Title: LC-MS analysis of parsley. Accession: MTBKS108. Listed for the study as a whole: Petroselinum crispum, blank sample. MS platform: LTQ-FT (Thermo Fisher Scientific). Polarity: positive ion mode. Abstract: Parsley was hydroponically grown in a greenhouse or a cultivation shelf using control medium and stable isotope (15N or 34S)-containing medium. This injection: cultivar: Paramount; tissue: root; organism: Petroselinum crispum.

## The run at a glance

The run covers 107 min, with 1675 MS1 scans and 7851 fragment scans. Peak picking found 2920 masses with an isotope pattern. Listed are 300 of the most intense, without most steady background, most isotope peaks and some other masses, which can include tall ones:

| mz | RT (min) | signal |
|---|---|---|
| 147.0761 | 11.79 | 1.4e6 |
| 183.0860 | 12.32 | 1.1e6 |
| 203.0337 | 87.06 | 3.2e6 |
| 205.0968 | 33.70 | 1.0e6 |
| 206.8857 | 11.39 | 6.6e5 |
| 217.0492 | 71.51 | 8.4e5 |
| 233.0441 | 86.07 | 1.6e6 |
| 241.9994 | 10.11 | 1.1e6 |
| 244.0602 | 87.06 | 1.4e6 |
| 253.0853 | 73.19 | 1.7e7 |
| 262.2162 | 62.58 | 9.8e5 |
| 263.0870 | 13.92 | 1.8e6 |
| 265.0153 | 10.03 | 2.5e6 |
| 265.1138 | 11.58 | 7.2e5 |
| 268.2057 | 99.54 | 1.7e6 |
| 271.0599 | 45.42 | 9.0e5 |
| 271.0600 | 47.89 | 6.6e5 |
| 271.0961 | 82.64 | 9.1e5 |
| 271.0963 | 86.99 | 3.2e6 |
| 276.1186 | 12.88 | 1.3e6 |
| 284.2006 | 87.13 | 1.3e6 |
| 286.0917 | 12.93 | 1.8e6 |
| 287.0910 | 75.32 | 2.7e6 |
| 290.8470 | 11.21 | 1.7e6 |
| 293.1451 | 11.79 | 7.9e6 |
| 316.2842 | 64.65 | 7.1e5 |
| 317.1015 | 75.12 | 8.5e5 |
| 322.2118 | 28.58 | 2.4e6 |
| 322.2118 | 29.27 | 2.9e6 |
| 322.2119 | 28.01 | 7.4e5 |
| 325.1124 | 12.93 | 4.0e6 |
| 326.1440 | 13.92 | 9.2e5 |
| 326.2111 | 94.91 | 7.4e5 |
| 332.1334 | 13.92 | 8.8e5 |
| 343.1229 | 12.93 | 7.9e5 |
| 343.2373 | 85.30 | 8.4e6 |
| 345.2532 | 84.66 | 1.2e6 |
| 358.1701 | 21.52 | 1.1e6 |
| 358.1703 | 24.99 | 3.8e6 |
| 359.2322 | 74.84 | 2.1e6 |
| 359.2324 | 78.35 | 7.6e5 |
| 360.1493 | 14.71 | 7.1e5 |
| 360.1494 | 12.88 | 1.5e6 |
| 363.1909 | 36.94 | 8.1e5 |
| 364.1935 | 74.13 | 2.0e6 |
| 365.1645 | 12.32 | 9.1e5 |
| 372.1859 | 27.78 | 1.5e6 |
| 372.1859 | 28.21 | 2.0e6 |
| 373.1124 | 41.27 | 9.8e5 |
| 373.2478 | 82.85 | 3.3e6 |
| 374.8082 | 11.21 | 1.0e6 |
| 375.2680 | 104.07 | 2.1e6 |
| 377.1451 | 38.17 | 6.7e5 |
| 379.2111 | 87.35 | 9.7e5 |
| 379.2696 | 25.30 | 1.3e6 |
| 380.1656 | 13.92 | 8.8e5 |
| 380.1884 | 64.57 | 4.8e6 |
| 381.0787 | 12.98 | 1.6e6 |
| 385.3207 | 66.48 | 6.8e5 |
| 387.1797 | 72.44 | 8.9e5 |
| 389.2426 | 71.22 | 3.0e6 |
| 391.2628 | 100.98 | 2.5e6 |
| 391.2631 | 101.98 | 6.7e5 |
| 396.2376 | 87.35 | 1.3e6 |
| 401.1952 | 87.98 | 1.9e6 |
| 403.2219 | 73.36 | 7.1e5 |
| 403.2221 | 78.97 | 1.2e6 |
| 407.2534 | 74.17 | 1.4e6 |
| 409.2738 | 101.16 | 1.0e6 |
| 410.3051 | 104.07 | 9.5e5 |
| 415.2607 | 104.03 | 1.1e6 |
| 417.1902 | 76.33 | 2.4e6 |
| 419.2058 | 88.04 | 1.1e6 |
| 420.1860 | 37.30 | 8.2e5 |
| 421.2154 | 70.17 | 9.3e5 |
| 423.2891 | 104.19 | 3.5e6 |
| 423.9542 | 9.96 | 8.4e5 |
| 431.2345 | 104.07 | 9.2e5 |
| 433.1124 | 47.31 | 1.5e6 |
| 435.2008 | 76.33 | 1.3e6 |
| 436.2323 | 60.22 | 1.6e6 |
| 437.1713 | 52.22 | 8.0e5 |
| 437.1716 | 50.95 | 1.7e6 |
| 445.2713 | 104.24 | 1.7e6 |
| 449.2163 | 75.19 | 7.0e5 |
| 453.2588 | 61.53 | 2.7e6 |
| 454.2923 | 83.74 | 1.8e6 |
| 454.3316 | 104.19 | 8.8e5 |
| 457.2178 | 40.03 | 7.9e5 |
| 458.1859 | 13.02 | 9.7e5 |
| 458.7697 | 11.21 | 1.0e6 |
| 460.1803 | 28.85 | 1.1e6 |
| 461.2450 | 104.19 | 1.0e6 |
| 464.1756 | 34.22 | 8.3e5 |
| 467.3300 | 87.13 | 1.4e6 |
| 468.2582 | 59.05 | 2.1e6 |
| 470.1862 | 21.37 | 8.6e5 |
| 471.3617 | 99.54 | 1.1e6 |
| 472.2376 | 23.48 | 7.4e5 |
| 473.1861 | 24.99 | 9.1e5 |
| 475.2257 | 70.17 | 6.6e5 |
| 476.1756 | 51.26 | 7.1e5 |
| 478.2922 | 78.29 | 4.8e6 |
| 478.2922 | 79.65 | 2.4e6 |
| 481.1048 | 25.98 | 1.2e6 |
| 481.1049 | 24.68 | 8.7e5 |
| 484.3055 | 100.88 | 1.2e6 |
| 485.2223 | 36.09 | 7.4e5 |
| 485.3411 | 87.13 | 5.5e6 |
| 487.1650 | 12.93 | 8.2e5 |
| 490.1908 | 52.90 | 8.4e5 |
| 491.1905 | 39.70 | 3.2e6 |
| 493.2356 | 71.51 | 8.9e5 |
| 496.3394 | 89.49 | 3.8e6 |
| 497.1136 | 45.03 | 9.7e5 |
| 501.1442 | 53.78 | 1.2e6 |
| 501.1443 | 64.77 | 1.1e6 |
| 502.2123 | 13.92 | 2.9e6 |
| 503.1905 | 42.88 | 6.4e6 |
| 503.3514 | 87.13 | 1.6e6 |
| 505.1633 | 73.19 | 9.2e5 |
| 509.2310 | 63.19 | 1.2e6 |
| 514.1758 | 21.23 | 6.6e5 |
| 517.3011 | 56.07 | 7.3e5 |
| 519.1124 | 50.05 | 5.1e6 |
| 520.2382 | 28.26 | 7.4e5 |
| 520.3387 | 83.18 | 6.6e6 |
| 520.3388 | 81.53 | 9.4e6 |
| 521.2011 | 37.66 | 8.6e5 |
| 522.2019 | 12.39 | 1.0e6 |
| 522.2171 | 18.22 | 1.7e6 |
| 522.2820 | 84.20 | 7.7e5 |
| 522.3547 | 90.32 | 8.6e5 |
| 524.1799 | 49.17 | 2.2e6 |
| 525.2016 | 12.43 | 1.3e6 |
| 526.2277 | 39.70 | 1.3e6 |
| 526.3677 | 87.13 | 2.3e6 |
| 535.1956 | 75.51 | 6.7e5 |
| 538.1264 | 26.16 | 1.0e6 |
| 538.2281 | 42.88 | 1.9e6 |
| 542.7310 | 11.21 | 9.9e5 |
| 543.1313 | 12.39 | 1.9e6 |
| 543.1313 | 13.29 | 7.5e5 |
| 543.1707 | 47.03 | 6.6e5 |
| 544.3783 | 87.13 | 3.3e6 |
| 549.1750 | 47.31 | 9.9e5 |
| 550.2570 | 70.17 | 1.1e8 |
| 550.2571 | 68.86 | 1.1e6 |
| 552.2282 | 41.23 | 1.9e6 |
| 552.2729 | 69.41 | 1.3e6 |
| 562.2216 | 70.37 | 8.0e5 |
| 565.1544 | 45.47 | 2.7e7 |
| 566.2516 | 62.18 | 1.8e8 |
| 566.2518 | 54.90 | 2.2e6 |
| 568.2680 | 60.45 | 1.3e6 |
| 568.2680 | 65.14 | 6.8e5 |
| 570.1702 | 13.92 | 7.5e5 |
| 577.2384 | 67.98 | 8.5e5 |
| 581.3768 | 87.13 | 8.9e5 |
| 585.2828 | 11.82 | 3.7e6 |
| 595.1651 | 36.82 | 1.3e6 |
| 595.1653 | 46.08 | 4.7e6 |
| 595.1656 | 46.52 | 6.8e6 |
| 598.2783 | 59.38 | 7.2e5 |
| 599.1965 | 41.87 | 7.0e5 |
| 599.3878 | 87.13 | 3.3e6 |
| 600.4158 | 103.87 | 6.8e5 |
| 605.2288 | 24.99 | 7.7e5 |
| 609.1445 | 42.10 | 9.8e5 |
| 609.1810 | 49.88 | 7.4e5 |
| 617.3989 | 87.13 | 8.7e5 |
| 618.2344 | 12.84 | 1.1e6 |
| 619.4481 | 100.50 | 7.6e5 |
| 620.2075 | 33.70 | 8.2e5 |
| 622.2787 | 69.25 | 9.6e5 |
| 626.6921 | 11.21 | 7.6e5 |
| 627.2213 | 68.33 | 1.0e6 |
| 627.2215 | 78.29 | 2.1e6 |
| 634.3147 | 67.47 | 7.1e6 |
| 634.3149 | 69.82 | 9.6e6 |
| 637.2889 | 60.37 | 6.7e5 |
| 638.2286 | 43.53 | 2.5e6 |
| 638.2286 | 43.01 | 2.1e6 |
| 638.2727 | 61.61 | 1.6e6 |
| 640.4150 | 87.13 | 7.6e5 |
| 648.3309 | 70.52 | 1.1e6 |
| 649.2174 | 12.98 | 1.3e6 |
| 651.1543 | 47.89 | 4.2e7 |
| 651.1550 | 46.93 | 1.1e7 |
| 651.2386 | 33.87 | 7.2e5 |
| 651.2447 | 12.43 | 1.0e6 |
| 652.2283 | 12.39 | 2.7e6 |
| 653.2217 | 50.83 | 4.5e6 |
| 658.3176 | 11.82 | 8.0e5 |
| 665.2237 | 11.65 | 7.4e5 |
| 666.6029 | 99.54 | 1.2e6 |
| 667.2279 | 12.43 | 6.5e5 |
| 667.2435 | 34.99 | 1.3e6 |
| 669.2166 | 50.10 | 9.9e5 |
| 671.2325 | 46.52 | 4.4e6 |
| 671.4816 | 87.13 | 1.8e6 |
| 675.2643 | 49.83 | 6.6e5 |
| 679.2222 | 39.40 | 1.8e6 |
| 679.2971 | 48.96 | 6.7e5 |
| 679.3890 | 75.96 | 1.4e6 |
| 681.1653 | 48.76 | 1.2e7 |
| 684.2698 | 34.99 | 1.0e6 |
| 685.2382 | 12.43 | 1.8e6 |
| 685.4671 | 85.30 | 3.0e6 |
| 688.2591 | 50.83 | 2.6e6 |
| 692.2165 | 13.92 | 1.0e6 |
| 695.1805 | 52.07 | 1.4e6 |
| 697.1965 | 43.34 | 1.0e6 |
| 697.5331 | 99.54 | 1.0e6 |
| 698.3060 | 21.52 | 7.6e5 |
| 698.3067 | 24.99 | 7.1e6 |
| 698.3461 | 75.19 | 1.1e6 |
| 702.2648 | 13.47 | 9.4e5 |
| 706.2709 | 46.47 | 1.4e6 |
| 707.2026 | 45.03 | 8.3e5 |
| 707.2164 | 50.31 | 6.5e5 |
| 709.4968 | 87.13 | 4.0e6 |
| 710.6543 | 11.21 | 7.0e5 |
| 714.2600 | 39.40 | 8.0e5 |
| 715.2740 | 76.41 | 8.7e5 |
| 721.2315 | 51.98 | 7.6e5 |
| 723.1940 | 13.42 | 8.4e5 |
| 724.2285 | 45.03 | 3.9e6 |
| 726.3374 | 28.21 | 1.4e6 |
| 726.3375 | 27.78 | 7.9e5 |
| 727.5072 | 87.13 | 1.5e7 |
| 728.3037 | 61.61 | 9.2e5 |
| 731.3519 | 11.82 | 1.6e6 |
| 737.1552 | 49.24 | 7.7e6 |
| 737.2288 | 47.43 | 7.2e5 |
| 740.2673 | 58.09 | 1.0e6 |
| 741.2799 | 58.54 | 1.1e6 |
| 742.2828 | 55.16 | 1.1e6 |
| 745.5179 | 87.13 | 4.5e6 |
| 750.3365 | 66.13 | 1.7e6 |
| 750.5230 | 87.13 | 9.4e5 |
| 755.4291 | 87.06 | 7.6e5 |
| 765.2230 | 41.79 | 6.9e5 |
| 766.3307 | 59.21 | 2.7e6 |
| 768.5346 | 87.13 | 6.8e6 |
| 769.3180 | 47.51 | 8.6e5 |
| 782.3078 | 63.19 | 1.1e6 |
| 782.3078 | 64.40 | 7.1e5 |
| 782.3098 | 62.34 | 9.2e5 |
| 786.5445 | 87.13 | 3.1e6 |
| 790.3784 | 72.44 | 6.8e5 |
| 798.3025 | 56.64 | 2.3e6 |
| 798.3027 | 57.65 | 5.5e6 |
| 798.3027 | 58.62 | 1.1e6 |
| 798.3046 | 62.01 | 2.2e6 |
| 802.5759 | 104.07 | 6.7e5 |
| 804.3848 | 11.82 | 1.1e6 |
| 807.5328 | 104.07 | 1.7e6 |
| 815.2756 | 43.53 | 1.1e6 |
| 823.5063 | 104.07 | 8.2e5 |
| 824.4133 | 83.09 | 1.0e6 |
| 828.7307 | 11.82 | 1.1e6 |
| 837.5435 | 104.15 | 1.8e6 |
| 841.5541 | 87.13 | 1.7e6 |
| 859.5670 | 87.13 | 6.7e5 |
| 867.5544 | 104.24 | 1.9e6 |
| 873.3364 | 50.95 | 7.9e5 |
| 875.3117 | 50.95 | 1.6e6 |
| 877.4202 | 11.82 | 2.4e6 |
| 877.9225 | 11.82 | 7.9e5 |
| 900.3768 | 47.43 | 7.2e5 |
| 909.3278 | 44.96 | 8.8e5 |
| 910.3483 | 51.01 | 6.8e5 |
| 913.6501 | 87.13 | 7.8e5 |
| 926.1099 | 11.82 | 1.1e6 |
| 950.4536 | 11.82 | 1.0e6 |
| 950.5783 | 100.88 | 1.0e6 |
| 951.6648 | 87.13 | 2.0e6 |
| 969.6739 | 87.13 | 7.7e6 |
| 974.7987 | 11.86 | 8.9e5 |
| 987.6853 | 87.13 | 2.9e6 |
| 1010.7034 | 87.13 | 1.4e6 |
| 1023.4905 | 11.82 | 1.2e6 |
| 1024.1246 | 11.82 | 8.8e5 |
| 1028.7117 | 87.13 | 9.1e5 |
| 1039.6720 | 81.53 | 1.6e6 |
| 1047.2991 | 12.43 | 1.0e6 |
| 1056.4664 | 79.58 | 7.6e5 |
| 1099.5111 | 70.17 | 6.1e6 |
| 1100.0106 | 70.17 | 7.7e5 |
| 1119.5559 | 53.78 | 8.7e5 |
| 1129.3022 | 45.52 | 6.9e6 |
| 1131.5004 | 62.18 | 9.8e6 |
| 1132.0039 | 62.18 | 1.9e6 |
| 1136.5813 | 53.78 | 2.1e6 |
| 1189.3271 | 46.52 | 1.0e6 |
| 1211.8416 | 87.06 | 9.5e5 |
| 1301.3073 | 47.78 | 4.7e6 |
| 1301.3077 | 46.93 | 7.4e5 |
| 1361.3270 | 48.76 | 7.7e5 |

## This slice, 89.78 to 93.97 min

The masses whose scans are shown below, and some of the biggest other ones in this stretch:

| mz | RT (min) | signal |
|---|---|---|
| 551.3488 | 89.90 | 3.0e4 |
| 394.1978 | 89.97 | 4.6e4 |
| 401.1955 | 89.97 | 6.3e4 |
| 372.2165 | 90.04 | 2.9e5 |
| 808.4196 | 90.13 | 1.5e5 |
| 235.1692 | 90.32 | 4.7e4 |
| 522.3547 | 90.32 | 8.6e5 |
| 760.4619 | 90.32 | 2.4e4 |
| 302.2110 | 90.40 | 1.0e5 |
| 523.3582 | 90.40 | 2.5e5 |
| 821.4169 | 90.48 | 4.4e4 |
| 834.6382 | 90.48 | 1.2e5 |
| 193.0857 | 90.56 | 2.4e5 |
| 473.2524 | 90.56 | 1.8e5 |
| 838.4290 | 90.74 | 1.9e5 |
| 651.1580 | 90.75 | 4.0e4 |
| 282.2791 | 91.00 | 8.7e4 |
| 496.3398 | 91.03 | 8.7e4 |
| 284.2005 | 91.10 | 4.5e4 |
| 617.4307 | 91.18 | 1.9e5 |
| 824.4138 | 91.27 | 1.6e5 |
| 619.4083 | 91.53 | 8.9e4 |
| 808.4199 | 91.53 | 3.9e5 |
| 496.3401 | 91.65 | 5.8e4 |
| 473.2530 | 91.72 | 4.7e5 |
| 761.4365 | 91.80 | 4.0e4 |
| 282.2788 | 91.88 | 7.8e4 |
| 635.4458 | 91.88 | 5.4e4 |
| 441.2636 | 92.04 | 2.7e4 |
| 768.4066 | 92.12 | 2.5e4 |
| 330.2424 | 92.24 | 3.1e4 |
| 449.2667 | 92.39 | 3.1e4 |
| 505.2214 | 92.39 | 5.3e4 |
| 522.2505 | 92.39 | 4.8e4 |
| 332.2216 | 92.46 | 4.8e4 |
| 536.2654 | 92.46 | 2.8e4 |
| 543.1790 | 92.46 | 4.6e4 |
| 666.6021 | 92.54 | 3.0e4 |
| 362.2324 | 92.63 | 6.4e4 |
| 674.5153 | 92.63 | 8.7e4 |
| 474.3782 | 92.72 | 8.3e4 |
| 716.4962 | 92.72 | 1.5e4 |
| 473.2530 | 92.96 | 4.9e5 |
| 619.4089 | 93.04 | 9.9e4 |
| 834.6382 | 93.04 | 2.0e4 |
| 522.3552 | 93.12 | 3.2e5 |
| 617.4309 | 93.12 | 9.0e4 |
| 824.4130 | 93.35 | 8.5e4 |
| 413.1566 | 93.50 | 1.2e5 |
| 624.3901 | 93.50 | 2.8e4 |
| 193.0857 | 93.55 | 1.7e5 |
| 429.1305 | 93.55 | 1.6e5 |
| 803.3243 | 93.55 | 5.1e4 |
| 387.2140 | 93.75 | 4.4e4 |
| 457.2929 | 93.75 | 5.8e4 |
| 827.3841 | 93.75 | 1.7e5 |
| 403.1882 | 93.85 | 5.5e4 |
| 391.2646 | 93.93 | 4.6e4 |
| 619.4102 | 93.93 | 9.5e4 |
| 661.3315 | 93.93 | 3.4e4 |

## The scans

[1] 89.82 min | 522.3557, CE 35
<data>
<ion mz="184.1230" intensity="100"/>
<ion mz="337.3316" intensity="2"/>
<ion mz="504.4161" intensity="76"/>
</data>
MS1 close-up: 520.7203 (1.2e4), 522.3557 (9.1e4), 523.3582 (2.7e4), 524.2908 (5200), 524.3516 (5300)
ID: Best ion formula, uncertain: C26H53NO7P+. A better scan would help confirm this.

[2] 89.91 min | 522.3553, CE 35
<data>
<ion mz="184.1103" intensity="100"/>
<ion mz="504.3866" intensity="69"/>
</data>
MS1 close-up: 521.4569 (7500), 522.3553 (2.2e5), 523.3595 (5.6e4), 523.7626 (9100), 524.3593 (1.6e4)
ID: Best ion formula, uncertain: C26H53NO7P+. A better scan would help confirm this.
Peaks: 184.1103 = C6H19NO3P+

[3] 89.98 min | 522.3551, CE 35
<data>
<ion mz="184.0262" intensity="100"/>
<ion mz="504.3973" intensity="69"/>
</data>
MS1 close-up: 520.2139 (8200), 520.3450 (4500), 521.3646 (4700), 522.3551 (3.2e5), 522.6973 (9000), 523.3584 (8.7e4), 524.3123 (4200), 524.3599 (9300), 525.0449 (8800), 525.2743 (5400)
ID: Best ion formula, uncertain: C26H53NO7P+. A better scan would help confirm this. Much of the strong signal is not assigned to this ion.

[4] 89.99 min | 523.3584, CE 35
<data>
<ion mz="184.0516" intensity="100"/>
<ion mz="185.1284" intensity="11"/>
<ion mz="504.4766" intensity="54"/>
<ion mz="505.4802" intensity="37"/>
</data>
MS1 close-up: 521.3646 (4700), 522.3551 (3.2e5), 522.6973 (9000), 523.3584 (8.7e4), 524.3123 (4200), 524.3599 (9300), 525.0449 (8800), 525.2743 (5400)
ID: Best ion formula, uncertain: C26H53NO7P+. What was isolated is the M+1 isotope of that ion.

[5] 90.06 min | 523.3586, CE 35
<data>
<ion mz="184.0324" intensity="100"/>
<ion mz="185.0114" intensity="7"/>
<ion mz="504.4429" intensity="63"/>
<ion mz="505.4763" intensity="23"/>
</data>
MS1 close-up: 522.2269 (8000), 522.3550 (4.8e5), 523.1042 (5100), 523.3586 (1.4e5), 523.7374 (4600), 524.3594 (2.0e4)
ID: Best ion formula, uncertain: C26H53NO7P+. What was isolated is the M+1 isotope of that ion.

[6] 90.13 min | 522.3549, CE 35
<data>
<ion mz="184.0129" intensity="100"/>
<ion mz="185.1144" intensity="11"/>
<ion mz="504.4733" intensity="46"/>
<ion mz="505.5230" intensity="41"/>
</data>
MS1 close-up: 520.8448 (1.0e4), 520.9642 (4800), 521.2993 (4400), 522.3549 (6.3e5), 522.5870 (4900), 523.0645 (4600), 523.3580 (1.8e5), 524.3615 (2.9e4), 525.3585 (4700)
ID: Best ion formula, uncertain: C26H53NO7P+. A better scan would help confirm this.

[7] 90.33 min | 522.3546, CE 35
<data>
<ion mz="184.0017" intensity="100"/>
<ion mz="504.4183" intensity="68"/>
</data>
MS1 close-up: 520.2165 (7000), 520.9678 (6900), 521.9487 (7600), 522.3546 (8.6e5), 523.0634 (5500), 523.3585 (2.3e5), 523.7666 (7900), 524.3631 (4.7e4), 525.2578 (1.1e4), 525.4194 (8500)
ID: Best ion formula, uncertain: C26H53NO7P+. A better scan would help confirm this.

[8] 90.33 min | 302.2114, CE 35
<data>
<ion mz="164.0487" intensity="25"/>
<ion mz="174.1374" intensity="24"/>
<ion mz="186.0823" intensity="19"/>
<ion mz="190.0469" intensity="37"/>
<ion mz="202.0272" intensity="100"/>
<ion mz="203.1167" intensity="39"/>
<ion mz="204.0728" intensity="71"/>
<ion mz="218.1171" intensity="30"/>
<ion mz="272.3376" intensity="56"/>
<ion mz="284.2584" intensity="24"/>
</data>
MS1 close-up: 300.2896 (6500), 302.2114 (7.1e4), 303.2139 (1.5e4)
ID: Best ion formula, uncertain: C19H28NO2+. Much of the strong signal is not assigned to this ion.

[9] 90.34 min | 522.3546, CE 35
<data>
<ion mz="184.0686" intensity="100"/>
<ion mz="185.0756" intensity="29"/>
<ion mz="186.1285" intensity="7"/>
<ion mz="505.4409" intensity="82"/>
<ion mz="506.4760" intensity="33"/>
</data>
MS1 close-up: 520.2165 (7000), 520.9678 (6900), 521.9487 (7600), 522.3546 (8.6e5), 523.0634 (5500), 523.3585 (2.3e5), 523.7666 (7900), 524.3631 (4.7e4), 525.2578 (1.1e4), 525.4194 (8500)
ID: Best ion formula, uncertain: C26H53NO7P+. A better scan would help confirm this. Much of the strong signal is not assigned to this ion.

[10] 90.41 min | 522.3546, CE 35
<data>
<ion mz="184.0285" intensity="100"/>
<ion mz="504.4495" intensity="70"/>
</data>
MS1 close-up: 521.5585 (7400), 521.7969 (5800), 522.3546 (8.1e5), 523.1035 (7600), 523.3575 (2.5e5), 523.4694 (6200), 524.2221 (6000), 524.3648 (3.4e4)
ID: Best ion formula, uncertain: C26H53NO7P+. A better scan would help confirm this.
Peaks: 184.0285 = C8H9O3P+•

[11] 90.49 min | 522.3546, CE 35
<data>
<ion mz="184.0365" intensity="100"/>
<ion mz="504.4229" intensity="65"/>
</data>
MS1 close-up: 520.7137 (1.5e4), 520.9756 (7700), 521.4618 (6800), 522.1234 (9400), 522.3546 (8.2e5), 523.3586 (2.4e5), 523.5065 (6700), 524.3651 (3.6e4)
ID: Best ion formula, uncertain: C26H53NO7P+.
Peaks: 184.0365 = C4H11NO5P+

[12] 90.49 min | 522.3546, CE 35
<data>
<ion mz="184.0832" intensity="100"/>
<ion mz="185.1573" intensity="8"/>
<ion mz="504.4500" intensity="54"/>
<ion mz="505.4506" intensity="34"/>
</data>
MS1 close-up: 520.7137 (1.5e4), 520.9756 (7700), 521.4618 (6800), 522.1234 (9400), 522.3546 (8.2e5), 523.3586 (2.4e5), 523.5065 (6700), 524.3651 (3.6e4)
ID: Best ion formula, uncertain: C26H53NO7P+. A better scan would help confirm this.

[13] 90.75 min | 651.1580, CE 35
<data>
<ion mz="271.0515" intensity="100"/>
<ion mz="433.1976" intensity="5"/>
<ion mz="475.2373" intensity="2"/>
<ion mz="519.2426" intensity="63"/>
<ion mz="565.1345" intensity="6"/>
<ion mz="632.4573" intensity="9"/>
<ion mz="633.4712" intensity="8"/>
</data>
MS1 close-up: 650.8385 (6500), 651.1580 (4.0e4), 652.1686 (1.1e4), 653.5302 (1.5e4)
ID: Tentative formulas, best first: C32H38BrClN2NaO4+, score 0.10.

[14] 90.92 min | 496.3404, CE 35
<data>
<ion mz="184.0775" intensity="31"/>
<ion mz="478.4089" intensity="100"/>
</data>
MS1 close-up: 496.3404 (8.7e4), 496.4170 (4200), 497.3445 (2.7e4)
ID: Best ion formula, uncertain: C24H51NO7P+. A better scan would help confirm this. Much of the strong signal is not assigned to this ion.

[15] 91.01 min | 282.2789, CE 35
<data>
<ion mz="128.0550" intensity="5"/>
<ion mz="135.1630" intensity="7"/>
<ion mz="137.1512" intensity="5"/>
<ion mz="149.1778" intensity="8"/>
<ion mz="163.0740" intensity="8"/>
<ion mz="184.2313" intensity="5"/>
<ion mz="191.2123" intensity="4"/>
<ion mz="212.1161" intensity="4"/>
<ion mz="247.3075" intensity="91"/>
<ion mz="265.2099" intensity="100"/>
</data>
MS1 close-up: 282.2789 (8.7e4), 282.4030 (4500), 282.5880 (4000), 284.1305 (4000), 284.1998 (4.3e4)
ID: Best ion formula, uncertain: C18H36NO+. Much of the strong signal is not assigned to this ion.

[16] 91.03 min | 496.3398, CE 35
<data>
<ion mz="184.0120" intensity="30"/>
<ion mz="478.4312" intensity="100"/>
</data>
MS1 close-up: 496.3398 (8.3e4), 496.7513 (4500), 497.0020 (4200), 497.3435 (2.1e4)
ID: Best ion formula, uncertain: C24H51NO7P+. A better scan would help confirm this. Much of the strong signal is not assigned to this ion.

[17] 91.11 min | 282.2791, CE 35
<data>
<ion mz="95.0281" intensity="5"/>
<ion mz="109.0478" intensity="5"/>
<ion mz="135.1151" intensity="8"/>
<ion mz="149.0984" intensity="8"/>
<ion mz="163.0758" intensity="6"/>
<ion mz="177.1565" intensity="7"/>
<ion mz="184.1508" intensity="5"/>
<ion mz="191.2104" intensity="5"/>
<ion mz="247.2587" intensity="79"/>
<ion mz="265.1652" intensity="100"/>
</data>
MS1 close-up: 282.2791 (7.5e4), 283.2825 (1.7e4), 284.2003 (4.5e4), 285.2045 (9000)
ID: Best ion formula, uncertain: C18H36NO+. Much of the strong signal is not assigned to this ion.

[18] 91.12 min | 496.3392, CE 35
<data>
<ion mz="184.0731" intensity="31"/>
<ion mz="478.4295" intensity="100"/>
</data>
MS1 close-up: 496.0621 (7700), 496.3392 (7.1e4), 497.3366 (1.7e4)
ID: Best ion formula, uncertain: C24H51NO7P+. A better scan would help confirm this. Much of the strong signal is not assigned to this ion.

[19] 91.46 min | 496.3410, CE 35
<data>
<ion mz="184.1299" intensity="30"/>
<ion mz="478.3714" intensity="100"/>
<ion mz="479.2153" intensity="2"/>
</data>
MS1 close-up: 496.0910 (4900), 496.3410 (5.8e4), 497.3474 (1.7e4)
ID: Best ion formula, uncertain: C24H51NO7P+. A better scan would help confirm this. Much of the strong signal is not assigned to this ion.

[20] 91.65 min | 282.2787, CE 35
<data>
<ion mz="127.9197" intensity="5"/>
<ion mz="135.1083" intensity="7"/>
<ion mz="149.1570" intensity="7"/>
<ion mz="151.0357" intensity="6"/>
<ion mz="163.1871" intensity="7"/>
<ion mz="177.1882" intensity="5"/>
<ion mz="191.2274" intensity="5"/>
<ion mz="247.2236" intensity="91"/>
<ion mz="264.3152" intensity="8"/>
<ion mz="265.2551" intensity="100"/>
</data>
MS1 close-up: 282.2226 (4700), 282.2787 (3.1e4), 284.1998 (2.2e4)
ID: Best ion formula, uncertain: C18H36NO+.

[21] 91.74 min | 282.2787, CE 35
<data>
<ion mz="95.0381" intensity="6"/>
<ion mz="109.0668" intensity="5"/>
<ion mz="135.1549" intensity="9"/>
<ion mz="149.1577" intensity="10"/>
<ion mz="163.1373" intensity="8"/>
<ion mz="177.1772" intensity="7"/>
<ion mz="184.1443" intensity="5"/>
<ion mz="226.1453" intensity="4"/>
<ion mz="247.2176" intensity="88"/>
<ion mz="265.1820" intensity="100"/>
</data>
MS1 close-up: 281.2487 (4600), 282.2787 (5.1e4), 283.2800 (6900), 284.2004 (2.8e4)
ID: Best ion formula, uncertain: C18H36NO+. A better scan would help confirm this. Much of the strong signal is not assigned to this ion.

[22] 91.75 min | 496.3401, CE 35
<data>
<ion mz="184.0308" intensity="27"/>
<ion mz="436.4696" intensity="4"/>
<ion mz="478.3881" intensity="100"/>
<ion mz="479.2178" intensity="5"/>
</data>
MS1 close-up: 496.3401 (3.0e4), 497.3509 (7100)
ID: Best ion formula, uncertain: C24H51NO7P+. Much of the strong signal is not assigned to this ion.

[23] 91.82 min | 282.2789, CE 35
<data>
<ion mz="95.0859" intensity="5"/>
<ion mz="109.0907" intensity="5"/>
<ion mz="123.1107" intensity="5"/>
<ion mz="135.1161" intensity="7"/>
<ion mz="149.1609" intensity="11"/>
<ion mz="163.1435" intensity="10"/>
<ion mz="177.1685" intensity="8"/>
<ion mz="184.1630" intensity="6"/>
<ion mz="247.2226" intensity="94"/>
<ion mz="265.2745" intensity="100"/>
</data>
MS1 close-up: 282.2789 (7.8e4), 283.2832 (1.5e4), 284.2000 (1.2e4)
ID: Best ion formula, uncertain: C18H36NO+. Much of the strong signal is not assigned to this ion.

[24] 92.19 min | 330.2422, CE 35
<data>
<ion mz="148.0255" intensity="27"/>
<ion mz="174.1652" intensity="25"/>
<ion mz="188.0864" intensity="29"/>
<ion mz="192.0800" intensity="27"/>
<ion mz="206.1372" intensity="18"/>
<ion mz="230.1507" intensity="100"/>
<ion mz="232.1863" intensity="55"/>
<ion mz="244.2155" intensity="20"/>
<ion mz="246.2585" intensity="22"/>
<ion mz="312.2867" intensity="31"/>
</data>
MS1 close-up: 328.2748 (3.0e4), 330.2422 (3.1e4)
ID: Best ion formula, uncertain: C21H32NO2+. A better scan would help confirm this. Much of the strong signal is not assigned to this ion.

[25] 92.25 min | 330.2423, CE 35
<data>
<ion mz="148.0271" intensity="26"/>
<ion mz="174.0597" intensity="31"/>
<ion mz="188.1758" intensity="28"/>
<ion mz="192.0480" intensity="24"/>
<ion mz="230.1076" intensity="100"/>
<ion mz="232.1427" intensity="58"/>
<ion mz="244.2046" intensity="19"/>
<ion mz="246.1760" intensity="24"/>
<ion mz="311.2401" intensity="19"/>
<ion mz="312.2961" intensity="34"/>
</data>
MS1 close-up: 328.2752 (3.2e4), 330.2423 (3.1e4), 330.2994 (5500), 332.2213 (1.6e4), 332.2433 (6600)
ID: Best ion formula, uncertain: C21H32NO2+. Much of the strong signal is not assigned to this ion.

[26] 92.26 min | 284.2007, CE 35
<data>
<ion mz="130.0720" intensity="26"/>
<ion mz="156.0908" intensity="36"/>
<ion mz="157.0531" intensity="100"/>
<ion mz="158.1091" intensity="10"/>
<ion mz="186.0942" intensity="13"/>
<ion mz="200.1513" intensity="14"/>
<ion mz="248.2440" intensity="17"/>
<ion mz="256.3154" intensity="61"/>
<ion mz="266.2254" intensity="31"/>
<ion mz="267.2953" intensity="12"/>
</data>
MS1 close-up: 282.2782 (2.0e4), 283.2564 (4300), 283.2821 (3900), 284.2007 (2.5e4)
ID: Best ion formula, uncertain: C19H26NO+. Much of the strong signal is not assigned to this ion.

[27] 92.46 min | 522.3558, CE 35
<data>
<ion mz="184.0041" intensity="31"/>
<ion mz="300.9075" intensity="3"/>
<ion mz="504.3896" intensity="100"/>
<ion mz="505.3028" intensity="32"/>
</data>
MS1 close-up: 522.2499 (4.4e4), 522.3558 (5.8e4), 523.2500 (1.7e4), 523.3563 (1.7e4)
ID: Best ion formula, uncertain: C26H53NO7P+. A better scan would help confirm this. Much of the strong signal is not assigned to this ion.

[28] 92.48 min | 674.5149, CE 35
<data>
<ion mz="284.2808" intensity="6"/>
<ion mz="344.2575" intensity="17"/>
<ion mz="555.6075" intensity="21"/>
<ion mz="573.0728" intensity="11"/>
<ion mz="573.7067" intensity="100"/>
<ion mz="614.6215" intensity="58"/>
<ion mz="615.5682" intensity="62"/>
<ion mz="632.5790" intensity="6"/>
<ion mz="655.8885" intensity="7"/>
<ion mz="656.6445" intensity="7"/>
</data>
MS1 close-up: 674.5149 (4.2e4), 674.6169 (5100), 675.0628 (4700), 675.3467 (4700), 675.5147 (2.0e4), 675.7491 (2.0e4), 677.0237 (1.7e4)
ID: Likely inorganic or metal-containing ion.

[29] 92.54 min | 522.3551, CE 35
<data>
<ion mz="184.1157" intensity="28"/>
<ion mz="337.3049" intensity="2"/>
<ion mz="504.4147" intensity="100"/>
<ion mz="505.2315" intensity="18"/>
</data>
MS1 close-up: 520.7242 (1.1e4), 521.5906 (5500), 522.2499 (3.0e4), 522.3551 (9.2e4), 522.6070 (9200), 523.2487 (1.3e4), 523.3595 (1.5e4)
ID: Best ion formula, uncertain: C26H53NO7P+. A better scan would help confirm this. Much of the strong signal is not assigned to this ion.

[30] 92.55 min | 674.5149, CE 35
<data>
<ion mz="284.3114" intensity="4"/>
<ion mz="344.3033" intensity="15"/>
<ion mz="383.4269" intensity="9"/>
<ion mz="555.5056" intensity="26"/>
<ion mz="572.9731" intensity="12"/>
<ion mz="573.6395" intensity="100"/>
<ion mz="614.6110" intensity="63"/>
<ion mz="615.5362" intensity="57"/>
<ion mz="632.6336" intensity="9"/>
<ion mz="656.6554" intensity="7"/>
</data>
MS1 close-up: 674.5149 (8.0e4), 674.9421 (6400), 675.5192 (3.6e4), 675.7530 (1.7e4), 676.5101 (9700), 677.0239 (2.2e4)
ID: Likely inorganic or metal-containing ion.

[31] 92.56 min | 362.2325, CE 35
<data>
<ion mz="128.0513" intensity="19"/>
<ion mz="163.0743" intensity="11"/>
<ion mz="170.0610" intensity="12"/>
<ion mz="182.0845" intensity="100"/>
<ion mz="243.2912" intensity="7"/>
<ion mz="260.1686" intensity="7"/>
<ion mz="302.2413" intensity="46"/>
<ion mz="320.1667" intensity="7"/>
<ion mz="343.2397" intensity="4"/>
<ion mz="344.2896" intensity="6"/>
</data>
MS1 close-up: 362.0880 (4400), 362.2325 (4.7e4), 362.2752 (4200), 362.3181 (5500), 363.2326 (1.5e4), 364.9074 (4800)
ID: Best ion formula, uncertain: C21H32NO4+. A better scan would help confirm this. Much of the strong signal is not assigned to this ion.

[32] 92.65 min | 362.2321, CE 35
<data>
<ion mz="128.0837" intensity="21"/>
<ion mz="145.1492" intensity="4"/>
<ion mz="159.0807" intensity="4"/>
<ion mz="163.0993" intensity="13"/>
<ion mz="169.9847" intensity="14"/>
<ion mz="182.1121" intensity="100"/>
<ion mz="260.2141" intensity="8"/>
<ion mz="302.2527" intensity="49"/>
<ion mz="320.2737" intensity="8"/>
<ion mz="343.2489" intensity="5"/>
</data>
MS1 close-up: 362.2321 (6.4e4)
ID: Best ion formula, uncertain: C21H32NO4+. Much of the strong signal is not assigned to this ion.

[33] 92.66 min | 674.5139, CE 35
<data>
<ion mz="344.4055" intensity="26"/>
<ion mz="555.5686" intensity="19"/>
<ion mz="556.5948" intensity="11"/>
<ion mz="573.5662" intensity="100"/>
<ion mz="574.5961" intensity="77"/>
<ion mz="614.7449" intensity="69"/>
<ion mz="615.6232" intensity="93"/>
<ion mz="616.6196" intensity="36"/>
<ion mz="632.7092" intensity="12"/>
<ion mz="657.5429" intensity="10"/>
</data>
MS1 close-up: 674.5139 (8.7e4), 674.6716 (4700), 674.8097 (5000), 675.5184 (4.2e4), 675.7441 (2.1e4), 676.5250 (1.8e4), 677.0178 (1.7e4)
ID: Likely inorganic or metal-containing ion.

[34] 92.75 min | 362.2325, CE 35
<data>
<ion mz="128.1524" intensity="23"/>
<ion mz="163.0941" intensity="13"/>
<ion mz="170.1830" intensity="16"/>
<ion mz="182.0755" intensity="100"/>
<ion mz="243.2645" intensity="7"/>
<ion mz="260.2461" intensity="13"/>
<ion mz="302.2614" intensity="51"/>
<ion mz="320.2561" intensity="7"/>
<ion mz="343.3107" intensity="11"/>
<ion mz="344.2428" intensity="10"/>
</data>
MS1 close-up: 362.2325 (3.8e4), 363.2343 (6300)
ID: Best ion formula, uncertain: C21H32NO4+. A better scan would help confirm this. Much of the strong signal is not assigned to this ion.

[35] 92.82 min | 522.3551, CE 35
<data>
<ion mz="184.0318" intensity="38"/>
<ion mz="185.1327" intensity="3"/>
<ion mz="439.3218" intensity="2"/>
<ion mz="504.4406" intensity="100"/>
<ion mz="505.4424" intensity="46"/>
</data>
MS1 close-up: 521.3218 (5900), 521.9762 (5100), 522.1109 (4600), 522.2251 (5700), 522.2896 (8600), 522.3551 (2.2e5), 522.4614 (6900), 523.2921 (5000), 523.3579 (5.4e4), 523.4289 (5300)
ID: Best ion formula, uncertain: C26H53NO7P+. A better scan would help confirm this. Much of the strong signal is not assigned to this ion.

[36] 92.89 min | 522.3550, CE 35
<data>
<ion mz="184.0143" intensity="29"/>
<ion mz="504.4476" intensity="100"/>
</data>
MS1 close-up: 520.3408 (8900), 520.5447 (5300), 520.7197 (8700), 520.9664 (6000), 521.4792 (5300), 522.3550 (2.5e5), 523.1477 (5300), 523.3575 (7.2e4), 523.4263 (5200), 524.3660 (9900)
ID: Best ion formula, uncertain: C26H53NO7P+. A better scan would help confirm this. Much of the strong signal is not assigned to this ion.

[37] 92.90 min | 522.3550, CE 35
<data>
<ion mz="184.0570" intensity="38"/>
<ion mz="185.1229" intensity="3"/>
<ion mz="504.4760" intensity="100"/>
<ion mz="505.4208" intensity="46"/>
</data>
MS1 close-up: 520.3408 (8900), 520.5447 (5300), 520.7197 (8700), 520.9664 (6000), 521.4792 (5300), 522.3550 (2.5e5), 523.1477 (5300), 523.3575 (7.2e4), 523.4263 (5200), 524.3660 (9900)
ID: Best ion formula, uncertain: C26H53NO7P+. A better scan would help confirm this. Much of the strong signal is not assigned to this ion.

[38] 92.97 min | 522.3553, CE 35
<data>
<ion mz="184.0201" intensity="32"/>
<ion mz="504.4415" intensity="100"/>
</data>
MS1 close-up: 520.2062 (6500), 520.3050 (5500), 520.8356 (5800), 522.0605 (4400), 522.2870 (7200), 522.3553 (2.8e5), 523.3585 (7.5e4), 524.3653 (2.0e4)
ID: Best ion formula, uncertain: C26H53NO7P+. A better scan would help confirm this. Much of the strong signal is not assigned to this ion.

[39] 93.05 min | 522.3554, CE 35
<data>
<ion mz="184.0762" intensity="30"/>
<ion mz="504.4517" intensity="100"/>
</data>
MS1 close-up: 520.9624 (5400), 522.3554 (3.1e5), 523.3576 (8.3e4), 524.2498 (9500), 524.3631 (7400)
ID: Best ion formula, uncertain: C26H53NO7P+. A better scan would help confirm this. Much of the strong signal is not assigned to this ion.

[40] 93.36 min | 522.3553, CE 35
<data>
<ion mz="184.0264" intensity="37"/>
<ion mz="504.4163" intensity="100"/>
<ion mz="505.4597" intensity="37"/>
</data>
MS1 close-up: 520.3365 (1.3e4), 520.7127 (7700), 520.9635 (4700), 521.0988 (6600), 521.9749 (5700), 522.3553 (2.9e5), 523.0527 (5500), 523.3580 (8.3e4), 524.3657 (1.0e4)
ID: Best ion formula, uncertain: C26H53NO7P+. A better scan would help confirm this. Much of the strong signal is not assigned to this ion.

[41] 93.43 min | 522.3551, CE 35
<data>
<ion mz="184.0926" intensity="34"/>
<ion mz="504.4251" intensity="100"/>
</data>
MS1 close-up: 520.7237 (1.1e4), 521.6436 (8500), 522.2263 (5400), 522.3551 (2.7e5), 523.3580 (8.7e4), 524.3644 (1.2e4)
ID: Best ion formula, uncertain: C26H53NO7P+. A better scan would help confirm this. Much of the strong signal is not assigned to this ion.

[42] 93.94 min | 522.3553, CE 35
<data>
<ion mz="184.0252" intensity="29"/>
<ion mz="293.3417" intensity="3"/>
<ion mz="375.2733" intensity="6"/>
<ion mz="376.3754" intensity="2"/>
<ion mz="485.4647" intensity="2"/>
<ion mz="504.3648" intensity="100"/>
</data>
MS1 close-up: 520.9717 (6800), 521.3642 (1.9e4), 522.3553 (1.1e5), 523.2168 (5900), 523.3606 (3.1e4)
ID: Best ion formula, uncertain: C26H53NO7P+. A better scan would help confirm this. Much of the strong signal is not assigned to this ion.

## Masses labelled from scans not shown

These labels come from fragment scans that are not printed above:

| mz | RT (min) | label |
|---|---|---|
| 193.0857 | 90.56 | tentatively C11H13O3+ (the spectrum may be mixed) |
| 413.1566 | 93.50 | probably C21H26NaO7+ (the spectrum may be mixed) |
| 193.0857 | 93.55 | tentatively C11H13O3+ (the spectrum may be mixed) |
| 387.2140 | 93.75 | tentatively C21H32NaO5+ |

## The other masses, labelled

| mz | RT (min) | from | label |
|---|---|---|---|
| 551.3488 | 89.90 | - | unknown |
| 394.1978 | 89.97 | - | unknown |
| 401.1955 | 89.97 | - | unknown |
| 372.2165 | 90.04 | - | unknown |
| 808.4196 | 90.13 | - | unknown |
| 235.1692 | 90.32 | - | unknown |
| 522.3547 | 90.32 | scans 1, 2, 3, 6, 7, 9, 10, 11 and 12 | tentatively C26H53NO7P+ |
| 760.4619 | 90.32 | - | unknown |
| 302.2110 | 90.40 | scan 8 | tentatively C19H28NO2+ (the spectrum may be mixed) |
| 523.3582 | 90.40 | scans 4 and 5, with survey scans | probably an isotope peak of 522.3547 |
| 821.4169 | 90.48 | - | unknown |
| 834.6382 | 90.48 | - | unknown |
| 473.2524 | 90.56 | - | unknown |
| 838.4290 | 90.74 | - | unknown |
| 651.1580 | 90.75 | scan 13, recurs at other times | unknown (perhaps background, or a peak's tail) |
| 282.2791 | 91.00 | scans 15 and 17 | tentatively C18H36NO+ (the spectrum may be mixed) |
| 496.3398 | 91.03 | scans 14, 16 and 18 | tentatively C24H51NO7P+ (the spectrum may be mixed) |
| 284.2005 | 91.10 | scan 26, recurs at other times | tentatively C19H26NO+ (the spectrum may be mixed) (perhaps background, or a peak's tail) |
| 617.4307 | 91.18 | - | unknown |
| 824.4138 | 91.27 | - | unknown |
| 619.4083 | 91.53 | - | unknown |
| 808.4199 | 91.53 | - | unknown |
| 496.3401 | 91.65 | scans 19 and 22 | tentatively C24H51NO7P+ (the spectrum may be mixed) |
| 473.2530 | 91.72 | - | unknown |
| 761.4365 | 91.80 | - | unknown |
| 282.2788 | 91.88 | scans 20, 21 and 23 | tentatively C18H36NO+ |
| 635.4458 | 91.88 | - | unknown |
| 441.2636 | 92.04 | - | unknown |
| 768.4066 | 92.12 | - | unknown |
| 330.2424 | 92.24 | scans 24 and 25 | tentatively C21H32NO2+ (the spectrum may be mixed) |
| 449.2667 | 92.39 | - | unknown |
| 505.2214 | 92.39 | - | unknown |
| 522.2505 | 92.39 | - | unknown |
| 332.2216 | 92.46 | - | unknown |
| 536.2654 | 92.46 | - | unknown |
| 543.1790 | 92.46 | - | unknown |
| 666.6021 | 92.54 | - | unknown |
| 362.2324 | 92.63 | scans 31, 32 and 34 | tentatively C21H32NO4+ (the spectrum may be mixed) |
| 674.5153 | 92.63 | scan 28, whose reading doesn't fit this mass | unknown |
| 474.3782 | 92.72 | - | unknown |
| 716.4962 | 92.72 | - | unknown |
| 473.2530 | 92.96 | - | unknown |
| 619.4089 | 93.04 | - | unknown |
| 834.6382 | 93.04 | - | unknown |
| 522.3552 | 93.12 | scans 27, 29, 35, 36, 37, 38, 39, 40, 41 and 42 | tentatively C26H53NO7P+ (the spectrum may be mixed) |
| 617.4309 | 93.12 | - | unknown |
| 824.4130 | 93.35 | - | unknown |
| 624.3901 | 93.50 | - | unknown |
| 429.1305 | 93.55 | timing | probably [M+K]+ of the molecule that gives 413.1566 (C21H26O7) |
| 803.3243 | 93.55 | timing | probably [2M+Na]+ of the molecule that gives 413.1566 (C21H26O7) |
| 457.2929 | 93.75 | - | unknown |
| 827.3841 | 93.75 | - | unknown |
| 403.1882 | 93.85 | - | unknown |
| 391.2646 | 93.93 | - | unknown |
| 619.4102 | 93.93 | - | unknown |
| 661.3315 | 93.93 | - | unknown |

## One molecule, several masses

- At 93.50 min, 3 masses probably come from one molecule, C21H26O7: 413.1566 [M+Na]+, 429.1305 [M+K]+ and 803.3243 [2M+Na]+.